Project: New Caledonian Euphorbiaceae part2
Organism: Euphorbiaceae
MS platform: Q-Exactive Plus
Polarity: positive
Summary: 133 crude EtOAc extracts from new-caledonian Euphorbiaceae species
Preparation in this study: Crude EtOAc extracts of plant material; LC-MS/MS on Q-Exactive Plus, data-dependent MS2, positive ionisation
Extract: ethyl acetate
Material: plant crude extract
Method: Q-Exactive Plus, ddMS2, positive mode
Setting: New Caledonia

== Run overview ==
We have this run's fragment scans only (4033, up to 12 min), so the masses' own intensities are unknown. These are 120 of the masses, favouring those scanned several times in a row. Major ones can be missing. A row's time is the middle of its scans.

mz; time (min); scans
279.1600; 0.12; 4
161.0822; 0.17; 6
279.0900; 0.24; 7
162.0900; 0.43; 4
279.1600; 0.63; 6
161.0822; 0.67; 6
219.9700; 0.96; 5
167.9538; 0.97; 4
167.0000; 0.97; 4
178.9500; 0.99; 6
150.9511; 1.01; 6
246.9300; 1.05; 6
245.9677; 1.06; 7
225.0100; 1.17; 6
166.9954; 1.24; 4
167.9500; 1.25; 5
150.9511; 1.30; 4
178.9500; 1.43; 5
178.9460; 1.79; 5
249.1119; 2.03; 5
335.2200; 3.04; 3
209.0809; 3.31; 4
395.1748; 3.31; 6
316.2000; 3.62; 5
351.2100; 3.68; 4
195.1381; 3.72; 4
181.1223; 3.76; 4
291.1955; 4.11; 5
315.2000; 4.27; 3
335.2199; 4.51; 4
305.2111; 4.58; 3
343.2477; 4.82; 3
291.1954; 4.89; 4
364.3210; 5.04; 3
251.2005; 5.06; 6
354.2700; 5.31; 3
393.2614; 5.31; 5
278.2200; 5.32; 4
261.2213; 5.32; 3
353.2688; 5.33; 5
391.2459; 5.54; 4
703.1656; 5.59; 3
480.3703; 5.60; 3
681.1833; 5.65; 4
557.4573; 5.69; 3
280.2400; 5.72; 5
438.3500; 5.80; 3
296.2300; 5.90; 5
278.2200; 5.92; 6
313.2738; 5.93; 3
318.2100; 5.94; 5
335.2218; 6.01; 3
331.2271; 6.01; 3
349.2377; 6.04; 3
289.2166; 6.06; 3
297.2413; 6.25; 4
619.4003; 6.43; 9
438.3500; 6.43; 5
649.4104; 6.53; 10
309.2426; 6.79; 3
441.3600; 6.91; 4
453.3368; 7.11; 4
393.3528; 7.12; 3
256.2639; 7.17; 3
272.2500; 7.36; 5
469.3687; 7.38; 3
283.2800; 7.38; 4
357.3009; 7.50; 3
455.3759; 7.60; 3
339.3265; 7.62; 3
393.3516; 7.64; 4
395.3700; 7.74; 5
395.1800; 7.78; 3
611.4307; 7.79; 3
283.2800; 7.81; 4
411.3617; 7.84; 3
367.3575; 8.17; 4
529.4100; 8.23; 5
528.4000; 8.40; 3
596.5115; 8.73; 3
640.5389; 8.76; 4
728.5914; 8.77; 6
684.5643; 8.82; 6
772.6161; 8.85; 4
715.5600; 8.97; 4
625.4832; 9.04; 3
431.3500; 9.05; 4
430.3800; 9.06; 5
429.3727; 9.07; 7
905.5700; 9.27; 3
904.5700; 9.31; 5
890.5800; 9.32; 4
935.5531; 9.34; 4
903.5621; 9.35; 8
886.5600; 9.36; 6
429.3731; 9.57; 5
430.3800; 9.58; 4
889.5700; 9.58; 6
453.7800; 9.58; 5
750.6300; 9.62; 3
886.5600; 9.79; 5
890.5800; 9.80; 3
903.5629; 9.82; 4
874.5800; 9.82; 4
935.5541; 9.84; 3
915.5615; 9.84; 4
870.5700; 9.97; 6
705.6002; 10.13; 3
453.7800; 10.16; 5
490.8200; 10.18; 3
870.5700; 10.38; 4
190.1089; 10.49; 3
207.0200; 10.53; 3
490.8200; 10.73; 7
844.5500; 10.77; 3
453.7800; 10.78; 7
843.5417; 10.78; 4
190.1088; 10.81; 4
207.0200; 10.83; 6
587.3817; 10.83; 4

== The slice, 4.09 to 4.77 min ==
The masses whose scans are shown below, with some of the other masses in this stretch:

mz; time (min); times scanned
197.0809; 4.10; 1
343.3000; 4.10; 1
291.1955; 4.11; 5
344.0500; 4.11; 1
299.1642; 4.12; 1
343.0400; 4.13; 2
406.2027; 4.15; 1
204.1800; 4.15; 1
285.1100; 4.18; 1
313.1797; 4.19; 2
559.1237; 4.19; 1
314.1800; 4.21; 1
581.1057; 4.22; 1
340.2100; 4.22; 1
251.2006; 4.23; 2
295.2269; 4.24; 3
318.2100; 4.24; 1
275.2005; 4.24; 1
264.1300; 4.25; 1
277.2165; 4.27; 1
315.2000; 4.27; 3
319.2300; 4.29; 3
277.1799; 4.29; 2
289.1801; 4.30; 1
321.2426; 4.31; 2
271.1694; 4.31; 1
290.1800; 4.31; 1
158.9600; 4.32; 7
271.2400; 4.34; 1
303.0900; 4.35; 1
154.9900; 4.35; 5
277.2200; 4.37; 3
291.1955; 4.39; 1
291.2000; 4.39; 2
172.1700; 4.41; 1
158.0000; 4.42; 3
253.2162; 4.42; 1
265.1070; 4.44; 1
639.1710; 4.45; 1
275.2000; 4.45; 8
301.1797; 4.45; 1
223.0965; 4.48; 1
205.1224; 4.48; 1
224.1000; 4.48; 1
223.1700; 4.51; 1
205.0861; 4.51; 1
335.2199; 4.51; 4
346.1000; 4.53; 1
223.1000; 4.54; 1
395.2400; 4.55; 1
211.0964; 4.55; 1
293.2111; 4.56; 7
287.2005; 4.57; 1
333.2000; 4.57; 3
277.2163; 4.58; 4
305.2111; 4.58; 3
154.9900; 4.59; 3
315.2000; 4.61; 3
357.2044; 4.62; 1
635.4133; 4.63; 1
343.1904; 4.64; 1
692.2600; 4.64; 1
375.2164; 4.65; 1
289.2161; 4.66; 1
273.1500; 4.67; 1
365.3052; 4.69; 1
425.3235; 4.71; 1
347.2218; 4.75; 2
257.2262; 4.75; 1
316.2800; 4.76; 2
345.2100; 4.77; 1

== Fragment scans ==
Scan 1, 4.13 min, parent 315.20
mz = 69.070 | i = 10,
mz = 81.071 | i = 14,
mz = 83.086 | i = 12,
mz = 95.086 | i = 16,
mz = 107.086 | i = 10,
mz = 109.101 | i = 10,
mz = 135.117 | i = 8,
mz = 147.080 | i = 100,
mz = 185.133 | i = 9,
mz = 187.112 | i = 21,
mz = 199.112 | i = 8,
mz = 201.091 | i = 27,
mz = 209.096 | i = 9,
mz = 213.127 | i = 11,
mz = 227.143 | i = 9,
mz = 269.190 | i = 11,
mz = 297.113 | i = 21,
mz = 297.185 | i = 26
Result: Fragments with one fitting formula: 109.101 C8H13+, 107.086 C8H11+, 95.086 C7H11+, 83.086 C6H11+, 81.071 C6H9+, 69.070 C5H9+.

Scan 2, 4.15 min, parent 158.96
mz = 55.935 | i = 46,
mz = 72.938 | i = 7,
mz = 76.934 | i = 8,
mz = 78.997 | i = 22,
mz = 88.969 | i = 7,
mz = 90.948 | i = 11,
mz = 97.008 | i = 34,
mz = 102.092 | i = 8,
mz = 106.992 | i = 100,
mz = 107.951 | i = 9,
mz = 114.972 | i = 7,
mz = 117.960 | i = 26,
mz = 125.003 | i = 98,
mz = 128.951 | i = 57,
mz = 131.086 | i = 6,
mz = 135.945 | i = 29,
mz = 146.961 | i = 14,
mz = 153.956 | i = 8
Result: Reads as calcium adduct ion (CaC4H2NO2Na+).

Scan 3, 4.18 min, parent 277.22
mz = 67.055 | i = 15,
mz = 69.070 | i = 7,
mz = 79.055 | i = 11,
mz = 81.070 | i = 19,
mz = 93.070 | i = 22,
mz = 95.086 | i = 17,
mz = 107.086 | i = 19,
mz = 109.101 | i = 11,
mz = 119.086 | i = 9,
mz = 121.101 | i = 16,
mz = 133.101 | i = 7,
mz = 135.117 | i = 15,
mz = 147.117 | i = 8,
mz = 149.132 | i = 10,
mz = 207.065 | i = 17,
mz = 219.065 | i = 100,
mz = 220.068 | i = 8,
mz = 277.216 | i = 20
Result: Fragments with one fitting formula: 69.070 C5H9+, 67.055 C5H7+.

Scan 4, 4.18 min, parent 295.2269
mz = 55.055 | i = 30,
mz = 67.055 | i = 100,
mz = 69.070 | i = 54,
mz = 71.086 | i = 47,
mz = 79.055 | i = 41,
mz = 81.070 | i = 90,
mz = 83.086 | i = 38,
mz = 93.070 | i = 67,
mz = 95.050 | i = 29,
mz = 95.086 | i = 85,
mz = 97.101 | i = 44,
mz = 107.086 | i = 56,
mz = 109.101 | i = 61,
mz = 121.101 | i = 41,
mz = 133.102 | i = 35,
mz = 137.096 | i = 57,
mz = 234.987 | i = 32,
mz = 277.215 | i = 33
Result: [M+H]+ of FA 18:3;O, C18H30O3; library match, given at the level the spectrum supports.
Annotated peaks:
  m/z 137.096 C9H13O+
  m/z 109.101 C8H13+
  m/z 107.086 C8H11+
  m/z 97.101 C7H13+
  m/z 95.086 C7H11+
  m/z 95.050 C6H7O+
  m/z 93.070 C7H9+
  m/z 83.086 C6H11+
  m/z 81.070 C6H9+
  m/z 79.055 C6H7+
  m/z 71.086 C5H11+
  m/z 69.070 C5H9+
  m/z 67.055 C5H7+
  m/z 55.055 C4H7+

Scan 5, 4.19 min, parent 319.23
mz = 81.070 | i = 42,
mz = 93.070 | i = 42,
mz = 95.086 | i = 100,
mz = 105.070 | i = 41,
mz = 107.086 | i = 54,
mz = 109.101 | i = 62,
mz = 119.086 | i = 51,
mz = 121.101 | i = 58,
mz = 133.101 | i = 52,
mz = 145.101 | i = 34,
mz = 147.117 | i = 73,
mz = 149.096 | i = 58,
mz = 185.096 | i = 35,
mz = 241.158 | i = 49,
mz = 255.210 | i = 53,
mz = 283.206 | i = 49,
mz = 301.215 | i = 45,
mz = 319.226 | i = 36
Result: Fragments with one fitting formula: 119.086 C9H11+, 109.101 C8H13+, 107.086 C8H11+, 105.070 C8H9+, 95.086 C7H11+, 93.070 C7H9+, 81.070 C6H9+.

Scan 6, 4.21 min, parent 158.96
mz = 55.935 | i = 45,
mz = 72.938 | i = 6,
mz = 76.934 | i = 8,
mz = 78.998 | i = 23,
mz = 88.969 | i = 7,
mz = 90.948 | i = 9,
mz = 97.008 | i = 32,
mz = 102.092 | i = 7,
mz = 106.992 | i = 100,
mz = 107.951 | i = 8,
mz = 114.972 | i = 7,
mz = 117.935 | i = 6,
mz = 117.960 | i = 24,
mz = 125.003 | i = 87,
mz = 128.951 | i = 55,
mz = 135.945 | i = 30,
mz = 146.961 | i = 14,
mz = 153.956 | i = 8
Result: Reads as calcium adduct ion (CaC4H2NO2Na+).

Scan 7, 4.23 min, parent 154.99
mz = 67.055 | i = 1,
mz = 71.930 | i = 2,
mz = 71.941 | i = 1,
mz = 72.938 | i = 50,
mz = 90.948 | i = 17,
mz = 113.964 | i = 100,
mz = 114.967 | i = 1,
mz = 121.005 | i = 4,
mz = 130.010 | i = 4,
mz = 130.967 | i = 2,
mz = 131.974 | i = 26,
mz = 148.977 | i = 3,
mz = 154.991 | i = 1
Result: Likely inorganic or metal-containing ion.

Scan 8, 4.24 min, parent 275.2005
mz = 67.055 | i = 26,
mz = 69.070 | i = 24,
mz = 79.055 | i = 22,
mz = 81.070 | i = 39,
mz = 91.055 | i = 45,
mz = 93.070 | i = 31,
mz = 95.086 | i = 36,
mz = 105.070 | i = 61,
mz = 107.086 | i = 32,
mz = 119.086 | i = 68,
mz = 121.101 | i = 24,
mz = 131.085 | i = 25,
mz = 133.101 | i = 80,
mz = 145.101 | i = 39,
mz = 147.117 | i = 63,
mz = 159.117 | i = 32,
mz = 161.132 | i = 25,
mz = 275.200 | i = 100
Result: Lipid FA 18:4;O (C18H28O3, [M+H-H2O]+), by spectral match. Only the carbons, unsaturation and extra oxygens of the chain are known. Class: fatty acid.
Annotated peaks:
  m/z 275.200 precursor
  m/z 161.132 C12H17+
  m/z 159.117 C12H15+
  m/z 145.101 C11H13+
  m/z 131.085 C10H11+
  m/z 119.086 C9H11+
  m/z 107.086 C8H11+
  m/z 105.070 C8H9+
  m/z 95.086 C7H11+
  m/z 93.070 C7H9+
  m/z 91.055 C7H7+
  m/z 81.070 C6H9+
  m/z 79.055 C6H7+
  m/z 69.070 C5H9+
  m/z 67.055 C5H7+

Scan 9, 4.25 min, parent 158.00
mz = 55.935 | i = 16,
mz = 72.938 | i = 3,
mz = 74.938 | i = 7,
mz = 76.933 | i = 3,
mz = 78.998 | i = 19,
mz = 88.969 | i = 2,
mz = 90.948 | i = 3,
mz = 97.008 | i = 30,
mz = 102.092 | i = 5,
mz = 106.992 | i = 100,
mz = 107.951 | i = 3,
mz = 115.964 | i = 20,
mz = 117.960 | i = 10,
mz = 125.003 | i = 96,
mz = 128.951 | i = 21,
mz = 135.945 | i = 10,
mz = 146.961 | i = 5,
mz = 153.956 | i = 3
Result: Likely inorganic or metal-containing ion. A better scan would help confirm this.

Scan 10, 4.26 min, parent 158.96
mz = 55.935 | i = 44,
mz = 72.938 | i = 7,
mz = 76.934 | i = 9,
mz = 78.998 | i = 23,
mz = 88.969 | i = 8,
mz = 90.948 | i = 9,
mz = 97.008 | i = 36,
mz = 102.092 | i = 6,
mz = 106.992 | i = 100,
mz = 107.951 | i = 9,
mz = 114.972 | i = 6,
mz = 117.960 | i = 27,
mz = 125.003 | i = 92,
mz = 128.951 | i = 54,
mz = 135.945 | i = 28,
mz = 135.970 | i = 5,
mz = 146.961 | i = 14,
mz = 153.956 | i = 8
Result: Reads as calcium adduct ion (CaC4H2NO2Na+).

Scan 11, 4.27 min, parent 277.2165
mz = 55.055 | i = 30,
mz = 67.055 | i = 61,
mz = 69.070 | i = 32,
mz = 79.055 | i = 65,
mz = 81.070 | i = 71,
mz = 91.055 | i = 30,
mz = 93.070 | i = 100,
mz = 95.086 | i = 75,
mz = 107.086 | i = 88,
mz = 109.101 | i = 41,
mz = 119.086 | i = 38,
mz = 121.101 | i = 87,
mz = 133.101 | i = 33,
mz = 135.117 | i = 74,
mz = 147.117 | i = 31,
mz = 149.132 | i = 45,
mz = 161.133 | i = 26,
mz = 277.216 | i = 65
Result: FA 18:4, C18H28O2, [M+H]+ (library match). Double-bond position and branching are not determined.
Annotated peaks:
  m/z 277.216 precursor
  m/z 161.133 C12H17+
  m/z 149.132 C11H17+
  m/z 119.086 C9H11+
  m/z 109.101 C8H13+
  m/z 107.086 C8H11+
  m/z 95.086 C7H11+
  m/z 93.070 C7H9+
  m/z 91.055 C7H7+
  m/z 81.070 C6H9+
  m/z 79.055 C6H7+
  m/z 69.070 C5H9+
  m/z 67.055 C5H7+
  m/z 55.055 C4H7+

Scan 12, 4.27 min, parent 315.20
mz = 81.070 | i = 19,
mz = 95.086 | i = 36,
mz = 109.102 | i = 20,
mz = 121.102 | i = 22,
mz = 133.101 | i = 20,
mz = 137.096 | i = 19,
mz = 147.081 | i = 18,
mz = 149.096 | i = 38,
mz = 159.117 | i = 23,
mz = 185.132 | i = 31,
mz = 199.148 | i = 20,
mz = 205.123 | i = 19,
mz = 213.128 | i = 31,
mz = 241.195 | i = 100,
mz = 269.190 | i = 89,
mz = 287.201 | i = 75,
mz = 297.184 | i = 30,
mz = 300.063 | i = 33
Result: Fragments with one fitting formula: 109.102 C8H13+, 95.086 C7H11+, 81.070 C6H9+.

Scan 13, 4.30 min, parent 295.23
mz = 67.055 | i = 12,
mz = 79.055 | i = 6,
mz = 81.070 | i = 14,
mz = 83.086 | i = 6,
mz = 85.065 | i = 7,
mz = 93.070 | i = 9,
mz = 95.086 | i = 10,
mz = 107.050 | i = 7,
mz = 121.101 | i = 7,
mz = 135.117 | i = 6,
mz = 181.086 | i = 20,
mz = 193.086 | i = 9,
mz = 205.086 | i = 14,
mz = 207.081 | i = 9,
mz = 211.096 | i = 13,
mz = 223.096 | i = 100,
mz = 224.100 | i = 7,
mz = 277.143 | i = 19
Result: Fragments with one fitting formula: 95.086 C7H11+, 93.070 C7H9+, 85.065 C5H9O+, 83.086 C6H11+, 81.070 C6H9+, 79.055 C6H7+, 67.055 C5H7+.

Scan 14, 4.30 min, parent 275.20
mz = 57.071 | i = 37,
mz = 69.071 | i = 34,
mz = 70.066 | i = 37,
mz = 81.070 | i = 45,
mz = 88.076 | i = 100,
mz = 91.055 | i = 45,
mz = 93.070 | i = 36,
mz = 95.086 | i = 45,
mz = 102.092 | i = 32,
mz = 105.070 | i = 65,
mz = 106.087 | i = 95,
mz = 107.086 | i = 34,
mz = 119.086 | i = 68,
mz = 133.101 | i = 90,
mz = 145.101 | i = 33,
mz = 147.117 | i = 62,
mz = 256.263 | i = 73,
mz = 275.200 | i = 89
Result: Fragments with one fitting formula: 145.101 C11H13+, 119.086 C9H11+, 107.086 C8H11+, 105.070 C8H9+, 95.086 C7H11+, 93.070 C7H9+, 91.055 C7H7+, 81.070 C6H9+, 70.066 C4H8N+, 69.071 C5H9+, 57.071 C4H9+. Possible markers: 91.055 (benzyl or tropylium), 70.066 (proline immonium).

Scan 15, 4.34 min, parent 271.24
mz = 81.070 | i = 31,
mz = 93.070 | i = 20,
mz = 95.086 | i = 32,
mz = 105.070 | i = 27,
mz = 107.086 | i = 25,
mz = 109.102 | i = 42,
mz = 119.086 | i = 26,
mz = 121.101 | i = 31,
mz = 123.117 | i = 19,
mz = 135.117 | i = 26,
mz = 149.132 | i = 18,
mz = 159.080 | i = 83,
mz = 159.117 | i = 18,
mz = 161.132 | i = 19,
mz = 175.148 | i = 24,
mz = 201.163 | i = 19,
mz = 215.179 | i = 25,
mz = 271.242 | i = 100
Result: Fragments with one fitting formula: 161.132 C12H17+, 159.117 C12H15+, 149.132 C11H17+, 109.102 C8H13+, 107.086 C8H11+, 95.086 C7H11+, 93.070 C7H9+, 81.070 C6H9+.

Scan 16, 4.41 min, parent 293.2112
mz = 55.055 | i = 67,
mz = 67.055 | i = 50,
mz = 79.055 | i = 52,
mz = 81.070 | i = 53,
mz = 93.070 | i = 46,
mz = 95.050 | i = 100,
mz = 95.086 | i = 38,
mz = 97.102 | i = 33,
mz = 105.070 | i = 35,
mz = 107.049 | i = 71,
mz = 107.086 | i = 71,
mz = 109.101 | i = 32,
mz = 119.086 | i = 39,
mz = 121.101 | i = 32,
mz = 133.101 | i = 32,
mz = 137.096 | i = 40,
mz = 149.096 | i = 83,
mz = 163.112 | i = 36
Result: FA 18:3;O2, C18H30O4, [M+H-H2O]+ (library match). Compound class: fatty acid.
Annotated peaks:
  m/z 163.112 C11H15O+
  m/z 149.096 C10H13O+
  m/z 137.096 C9H13O+
  m/z 119.086 C9H11+
  m/z 109.101 C8H13+
  m/z 107.086 C8H11+
  m/z 107.049 C7H7O+
  m/z 105.070 C8H9+
  m/z 97.102 C7H13+
  m/z 95.086 C7H11+
  m/z 95.050 C6H7O+
  m/z 93.070 C7H9+
  m/z 81.070 C6H9+
  m/z 79.055 C6H7+
  m/z 67.055 C5H7+
  m/z 55.055 C4H7+

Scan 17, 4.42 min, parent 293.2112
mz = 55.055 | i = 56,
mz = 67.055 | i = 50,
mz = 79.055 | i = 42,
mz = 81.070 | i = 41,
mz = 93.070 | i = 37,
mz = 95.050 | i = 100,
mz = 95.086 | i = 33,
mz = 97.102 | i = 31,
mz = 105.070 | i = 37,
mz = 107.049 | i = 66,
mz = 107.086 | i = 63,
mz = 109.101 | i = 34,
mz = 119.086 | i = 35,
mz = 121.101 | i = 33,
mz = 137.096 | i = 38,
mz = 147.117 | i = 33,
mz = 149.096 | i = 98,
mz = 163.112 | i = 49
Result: FA 18:3;O2, C18H30O4, [M+H-H2O]+ (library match). Only the carbons, unsaturation and extra oxygens of the chain are known.
Annotated peaks:
  m/z 163.112 C11H15O+
  m/z 149.096 C10H13O+
  m/z 137.096 C9H13O+
  m/z 119.086 C9H11+
  m/z 109.101 C8H13+
  m/z 107.086 C8H11+
  m/z 107.049 C7H7O+
  m/z 105.070 C8H9+
  m/z 97.102 C7H13+
  m/z 95.086 C7H11+
  m/z 95.050 C6H7O+
  m/z 93.070 C7H9+
  m/z 81.070 C6H9+
  m/z 79.055 C6H7+
  m/z 67.055 C5H7+
  m/z 55.055 C4H7+

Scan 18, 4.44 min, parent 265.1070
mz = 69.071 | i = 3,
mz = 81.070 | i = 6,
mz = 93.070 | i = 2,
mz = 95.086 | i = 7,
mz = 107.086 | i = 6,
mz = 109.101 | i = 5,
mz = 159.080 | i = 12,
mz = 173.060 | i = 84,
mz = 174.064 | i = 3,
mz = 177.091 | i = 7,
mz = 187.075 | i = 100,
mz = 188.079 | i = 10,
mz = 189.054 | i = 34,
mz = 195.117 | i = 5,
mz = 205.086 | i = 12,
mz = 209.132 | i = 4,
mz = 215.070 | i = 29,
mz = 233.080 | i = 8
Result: Fragments with one fitting formula: 109.101 C8H13+, 107.086 C8H11+, 95.086 C7H11+, 81.070 C6H9+.

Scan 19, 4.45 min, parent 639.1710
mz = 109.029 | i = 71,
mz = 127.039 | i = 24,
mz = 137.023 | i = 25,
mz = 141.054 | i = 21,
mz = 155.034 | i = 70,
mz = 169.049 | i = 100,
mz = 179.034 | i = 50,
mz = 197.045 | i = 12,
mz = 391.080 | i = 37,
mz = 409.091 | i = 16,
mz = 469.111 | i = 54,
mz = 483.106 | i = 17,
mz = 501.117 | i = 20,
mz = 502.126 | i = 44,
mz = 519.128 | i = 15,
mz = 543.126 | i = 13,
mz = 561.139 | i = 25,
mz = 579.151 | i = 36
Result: Fragments with one fitting formula: 127.039 C6H7O3+, 109.029 C6H5O2+. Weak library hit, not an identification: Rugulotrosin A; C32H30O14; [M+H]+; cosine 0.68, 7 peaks.

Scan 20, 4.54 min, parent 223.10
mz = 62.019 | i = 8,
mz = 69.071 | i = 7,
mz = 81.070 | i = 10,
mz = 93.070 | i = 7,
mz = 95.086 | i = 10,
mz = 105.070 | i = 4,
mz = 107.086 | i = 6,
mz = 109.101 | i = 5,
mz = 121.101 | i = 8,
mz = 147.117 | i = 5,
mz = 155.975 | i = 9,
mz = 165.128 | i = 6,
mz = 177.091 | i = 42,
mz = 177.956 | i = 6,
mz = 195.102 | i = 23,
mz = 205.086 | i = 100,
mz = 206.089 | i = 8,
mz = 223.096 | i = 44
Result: Fragments with one fitting formula: 109.101 C8H13+, 107.086 C8H11+, 95.086 C7H11+, 93.070 C7H9+, 81.070 C6H9+, 69.071 C5H9+.

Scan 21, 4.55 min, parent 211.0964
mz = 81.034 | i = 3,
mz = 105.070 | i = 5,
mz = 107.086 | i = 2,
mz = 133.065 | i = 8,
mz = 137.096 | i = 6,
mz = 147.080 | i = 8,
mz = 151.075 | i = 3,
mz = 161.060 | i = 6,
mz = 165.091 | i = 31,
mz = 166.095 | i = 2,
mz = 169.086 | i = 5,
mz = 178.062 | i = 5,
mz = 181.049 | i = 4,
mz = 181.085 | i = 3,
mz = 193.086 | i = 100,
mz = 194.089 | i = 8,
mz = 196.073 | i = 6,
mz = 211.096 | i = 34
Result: C11H14O4, seen as [M+H]+. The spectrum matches Methylxanthoxylin, COc1cc(OC)c(C(C)=O)c(O)c1C (MSI level 2).
Annotated peaks:
  m/z 211.096 precursor
  m/z 193.086 C11H13O3+ loss of H2O
  m/z 181.049 C9H9O4+ loss of C2H6
  m/z 169.086 C9H13O3+ loss of C2H2O
  m/z 165.091 C10H13O2+ loss of CH2O2
  m/z 161.060 C10H9O2+
  m/z 151.075 C9H11O2+ loss of C2H4O2
  m/z 147.080 C10H11O+ loss of CH2O2 + H2O
  m/z 133.065 C9H9O+ loss of C2H6O3
  m/z 107.086 C8H11+
  m/z 105.070 C8H9+
  m/z 81.034 C5H5O+

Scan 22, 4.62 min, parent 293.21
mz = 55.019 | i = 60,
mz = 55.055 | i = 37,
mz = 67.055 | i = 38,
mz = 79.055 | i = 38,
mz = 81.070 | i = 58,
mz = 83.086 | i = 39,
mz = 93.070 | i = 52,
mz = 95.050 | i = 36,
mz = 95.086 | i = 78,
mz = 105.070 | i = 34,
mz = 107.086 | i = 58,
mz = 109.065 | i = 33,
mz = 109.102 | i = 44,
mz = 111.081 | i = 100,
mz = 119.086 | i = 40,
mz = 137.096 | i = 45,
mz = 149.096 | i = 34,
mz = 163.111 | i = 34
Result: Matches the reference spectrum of FA 18:3;O2: C18H30O4, ion [M+H-H2O]+. (fatty acid).
Annotated peaks:
  m/z 163.111 C11H15O+
  m/z 149.096 C10H13O+
  m/z 137.096 C9H13O+
  m/z 119.086 C9H11+
  m/z 111.081 C7H11O+
  m/z 109.102 C8H13+
  m/z 109.065 C7H9O+
  m/z 107.086 C8H11+
  m/z 105.070 C8H9+
  m/z 95.086 C7H11+
  m/z 95.050 C6H7O+
  m/z 93.070 C7H9+
  m/z 83.086 C6H11+
  m/z 81.070 C6H9+
  m/z 79.055 C6H7+
  m/z 67.055 C5H7+
  m/z 55.055 C4H7+
  m/z 55.019 C3H3O+

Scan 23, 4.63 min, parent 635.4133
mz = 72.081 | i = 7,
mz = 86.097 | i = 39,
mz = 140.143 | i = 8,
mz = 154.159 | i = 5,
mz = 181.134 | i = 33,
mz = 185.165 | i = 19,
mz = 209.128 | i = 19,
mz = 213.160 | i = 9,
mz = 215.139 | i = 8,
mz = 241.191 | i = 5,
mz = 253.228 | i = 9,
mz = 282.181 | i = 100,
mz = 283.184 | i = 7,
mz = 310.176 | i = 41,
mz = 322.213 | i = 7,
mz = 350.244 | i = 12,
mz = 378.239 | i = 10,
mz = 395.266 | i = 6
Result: Fragments with one fitting formula: 140.143 C9H18N+, 86.097 C5H12N+, 72.081 C4H10N+. Possible markers: 86.097 (leucine or isoleucine immonium).

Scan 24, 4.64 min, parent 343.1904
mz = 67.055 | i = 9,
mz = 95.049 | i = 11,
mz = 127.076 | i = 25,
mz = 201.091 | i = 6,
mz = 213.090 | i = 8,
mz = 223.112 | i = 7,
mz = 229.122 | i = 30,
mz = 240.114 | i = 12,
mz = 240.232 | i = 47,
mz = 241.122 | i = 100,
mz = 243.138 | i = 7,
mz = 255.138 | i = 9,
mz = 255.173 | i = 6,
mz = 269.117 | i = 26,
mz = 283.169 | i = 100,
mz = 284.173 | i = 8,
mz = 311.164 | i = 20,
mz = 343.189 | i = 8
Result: Fragments with one fitting formula: 127.076 C7H11O2+, 95.049 C6H7O+, 67.055 C5H7+.

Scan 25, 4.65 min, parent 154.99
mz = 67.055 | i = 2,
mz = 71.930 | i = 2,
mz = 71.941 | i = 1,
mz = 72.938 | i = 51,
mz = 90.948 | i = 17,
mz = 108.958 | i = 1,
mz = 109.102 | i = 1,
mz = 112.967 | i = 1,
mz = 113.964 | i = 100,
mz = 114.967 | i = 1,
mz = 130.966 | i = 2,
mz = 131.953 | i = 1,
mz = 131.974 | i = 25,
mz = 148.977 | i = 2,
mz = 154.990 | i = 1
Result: Likely inorganic or metal-containing ion.

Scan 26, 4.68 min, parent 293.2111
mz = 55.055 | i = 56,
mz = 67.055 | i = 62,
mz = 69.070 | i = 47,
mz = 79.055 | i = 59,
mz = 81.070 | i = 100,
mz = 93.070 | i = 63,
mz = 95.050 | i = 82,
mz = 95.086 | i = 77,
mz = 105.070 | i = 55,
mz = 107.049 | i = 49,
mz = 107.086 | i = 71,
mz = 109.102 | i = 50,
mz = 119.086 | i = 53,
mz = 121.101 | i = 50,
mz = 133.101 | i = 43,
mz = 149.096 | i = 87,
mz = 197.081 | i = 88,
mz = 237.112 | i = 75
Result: FA 18:3;O2, C18H30O4, [M+H-H2O]+ (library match). Compound class: fatty acid.
Annotated peaks:
  m/z 149.096 C10H13O+
  m/z 119.086 C9H11+
  m/z 109.102 C8H13+
  m/z 107.086 C8H11+
  m/z 107.049 C7H7O+
  m/z 105.070 C8H9+
  m/z 95.086 C7H11+
  m/z 95.050 C6H7O+
  m/z 93.070 C7H9+
  m/z 81.070 C6H9+
  m/z 79.055 C6H7+
  m/z 69.070 C5H9+
  m/z 67.055 C5H7+
  m/z 55.055 C4H7+

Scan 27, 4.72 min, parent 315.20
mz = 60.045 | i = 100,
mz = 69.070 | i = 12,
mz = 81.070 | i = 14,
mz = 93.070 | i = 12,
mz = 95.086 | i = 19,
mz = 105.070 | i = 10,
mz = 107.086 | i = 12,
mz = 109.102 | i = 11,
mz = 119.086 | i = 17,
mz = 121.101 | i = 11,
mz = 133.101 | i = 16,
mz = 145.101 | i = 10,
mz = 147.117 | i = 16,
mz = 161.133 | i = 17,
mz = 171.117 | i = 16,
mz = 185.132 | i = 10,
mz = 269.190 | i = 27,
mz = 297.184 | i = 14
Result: Fragments with one fitting formula: 109.102 C8H13+, 107.086 C8H11+, 105.070 C8H9+, 95.086 C7H11+, 93.070 C7H9+, 81.070 C6H9+, 69.070 C5H9+, 60.045 C2H6NO+.

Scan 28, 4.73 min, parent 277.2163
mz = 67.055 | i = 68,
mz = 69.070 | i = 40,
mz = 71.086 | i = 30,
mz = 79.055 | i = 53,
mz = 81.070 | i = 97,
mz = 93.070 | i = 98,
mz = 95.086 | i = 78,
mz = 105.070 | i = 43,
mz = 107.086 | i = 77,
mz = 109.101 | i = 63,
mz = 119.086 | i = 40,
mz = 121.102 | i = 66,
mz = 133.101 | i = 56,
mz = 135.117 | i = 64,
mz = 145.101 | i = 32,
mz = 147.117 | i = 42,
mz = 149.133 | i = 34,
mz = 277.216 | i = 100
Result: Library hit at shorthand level: FA 18:4 | C18H28O2 | [M+H]+. Compound class: fatty acid.
Annotated peaks:
  m/z 277.216 precursor
  m/z 149.133 C11H17+
  m/z 145.101 C11H13+
  m/z 119.086 C9H11+
  m/z 109.101 C8H13+
  m/z 107.086 C8H11+
  m/z 105.070 C8H9+
  m/z 95.086 C7H11+
  m/z 93.070 C7H9+
  m/z 81.070 C6H9+
  m/z 79.055 C6H7+
  m/z 71.086 C5H11+
  m/z 69.070 C5H9+
  m/z 67.055 C5H7+

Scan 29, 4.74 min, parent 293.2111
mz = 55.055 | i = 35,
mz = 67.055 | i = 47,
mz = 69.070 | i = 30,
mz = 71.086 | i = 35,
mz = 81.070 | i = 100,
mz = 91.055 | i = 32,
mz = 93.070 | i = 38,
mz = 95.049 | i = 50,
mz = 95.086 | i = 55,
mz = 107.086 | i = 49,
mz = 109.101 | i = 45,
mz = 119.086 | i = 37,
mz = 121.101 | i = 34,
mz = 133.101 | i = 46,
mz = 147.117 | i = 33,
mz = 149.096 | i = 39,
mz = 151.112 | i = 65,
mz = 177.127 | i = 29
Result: C18H30O4, seen as [M+H-H2O]+: FA 18:3;O2.
Annotated peaks:
  m/z 177.127 C12H17O+
  m/z 151.112 C10H15O+
  m/z 149.096 C10H13O+
  m/z 119.086 C9H11+
  m/z 109.101 C8H13+
  m/z 107.086 C8H11+
  m/z 95.086 C7H11+
  m/z 95.049 C6H7O+
  m/z 93.070 C7H9+
  m/z 91.055 C7H7+
  m/z 81.070 C6H9+
  m/z 69.070 C5H9+
  m/z 67.055 C5H7+
  m/z 55.055 C4H7+

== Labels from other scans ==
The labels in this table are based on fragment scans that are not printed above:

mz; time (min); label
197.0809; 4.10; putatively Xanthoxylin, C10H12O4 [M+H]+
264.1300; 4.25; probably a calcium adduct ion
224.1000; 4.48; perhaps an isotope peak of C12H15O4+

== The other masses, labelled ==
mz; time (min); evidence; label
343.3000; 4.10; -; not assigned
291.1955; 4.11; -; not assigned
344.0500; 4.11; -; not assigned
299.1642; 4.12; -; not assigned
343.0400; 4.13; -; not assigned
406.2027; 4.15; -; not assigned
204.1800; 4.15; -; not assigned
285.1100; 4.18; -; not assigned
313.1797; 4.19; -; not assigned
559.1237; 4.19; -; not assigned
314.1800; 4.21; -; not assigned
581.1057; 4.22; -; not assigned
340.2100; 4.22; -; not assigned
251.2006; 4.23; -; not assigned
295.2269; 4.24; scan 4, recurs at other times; putatively FA 18:3;O, C18H30O3 [M+H]+ (perhaps background, or a peak's tail)
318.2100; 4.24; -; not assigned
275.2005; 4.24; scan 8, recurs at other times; putatively FA 18:4;O, C18H28O3 [M+H-H2O]+ (perhaps background, or a peak's tail)
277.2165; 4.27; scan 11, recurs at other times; putatively FA 18:4, C18H28O2 [M+H]+ (perhaps background, or a peak's tail)
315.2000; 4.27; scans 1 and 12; not assigned
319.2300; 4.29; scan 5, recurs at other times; not assigned (perhaps background, or a peak's tail)
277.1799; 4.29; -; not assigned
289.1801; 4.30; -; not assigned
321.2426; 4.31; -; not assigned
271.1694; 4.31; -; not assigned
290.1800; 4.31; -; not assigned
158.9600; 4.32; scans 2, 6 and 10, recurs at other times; probably a calcium adduct ion (perhaps background, or a peak's tail)
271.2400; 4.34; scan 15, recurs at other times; not assigned (perhaps background, or a peak's tail)
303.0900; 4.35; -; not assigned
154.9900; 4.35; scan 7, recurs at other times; probably an inorganic or metal-containing ion (perhaps background, or a peak's tail)
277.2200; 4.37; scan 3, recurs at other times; not assigned (perhaps background, or a peak's tail)
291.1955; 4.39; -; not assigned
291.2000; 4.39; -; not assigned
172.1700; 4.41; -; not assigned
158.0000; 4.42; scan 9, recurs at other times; probably an inorganic or metal-containing ion (perhaps background, or a peak's tail)
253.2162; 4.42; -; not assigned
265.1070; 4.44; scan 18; not assigned
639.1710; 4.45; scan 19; not assigned
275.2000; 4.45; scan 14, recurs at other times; not assigned (perhaps background, or a peak's tail)
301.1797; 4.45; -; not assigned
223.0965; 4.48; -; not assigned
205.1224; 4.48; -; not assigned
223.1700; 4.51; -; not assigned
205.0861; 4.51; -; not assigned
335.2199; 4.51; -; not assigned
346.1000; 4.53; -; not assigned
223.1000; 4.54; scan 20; not assigned
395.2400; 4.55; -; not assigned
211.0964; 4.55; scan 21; putatively Methylxanthoxylin, C11H14O4 [M+H]+
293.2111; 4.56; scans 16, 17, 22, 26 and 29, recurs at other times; putatively FA 18:3;O2, C18H30O4 [M+H-H2O]+ (perhaps background, or a peak's tail)
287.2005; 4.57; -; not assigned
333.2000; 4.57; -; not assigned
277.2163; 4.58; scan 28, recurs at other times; putatively FA 18:4, C18H28O2 [M+H]+ (perhaps background, or a peak's tail)
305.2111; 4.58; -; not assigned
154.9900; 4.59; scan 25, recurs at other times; probably an inorganic or metal-containing ion (perhaps background, or a peak's tail)
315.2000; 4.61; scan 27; not assigned
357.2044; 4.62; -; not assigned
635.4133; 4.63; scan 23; not assigned
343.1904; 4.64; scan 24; not assigned
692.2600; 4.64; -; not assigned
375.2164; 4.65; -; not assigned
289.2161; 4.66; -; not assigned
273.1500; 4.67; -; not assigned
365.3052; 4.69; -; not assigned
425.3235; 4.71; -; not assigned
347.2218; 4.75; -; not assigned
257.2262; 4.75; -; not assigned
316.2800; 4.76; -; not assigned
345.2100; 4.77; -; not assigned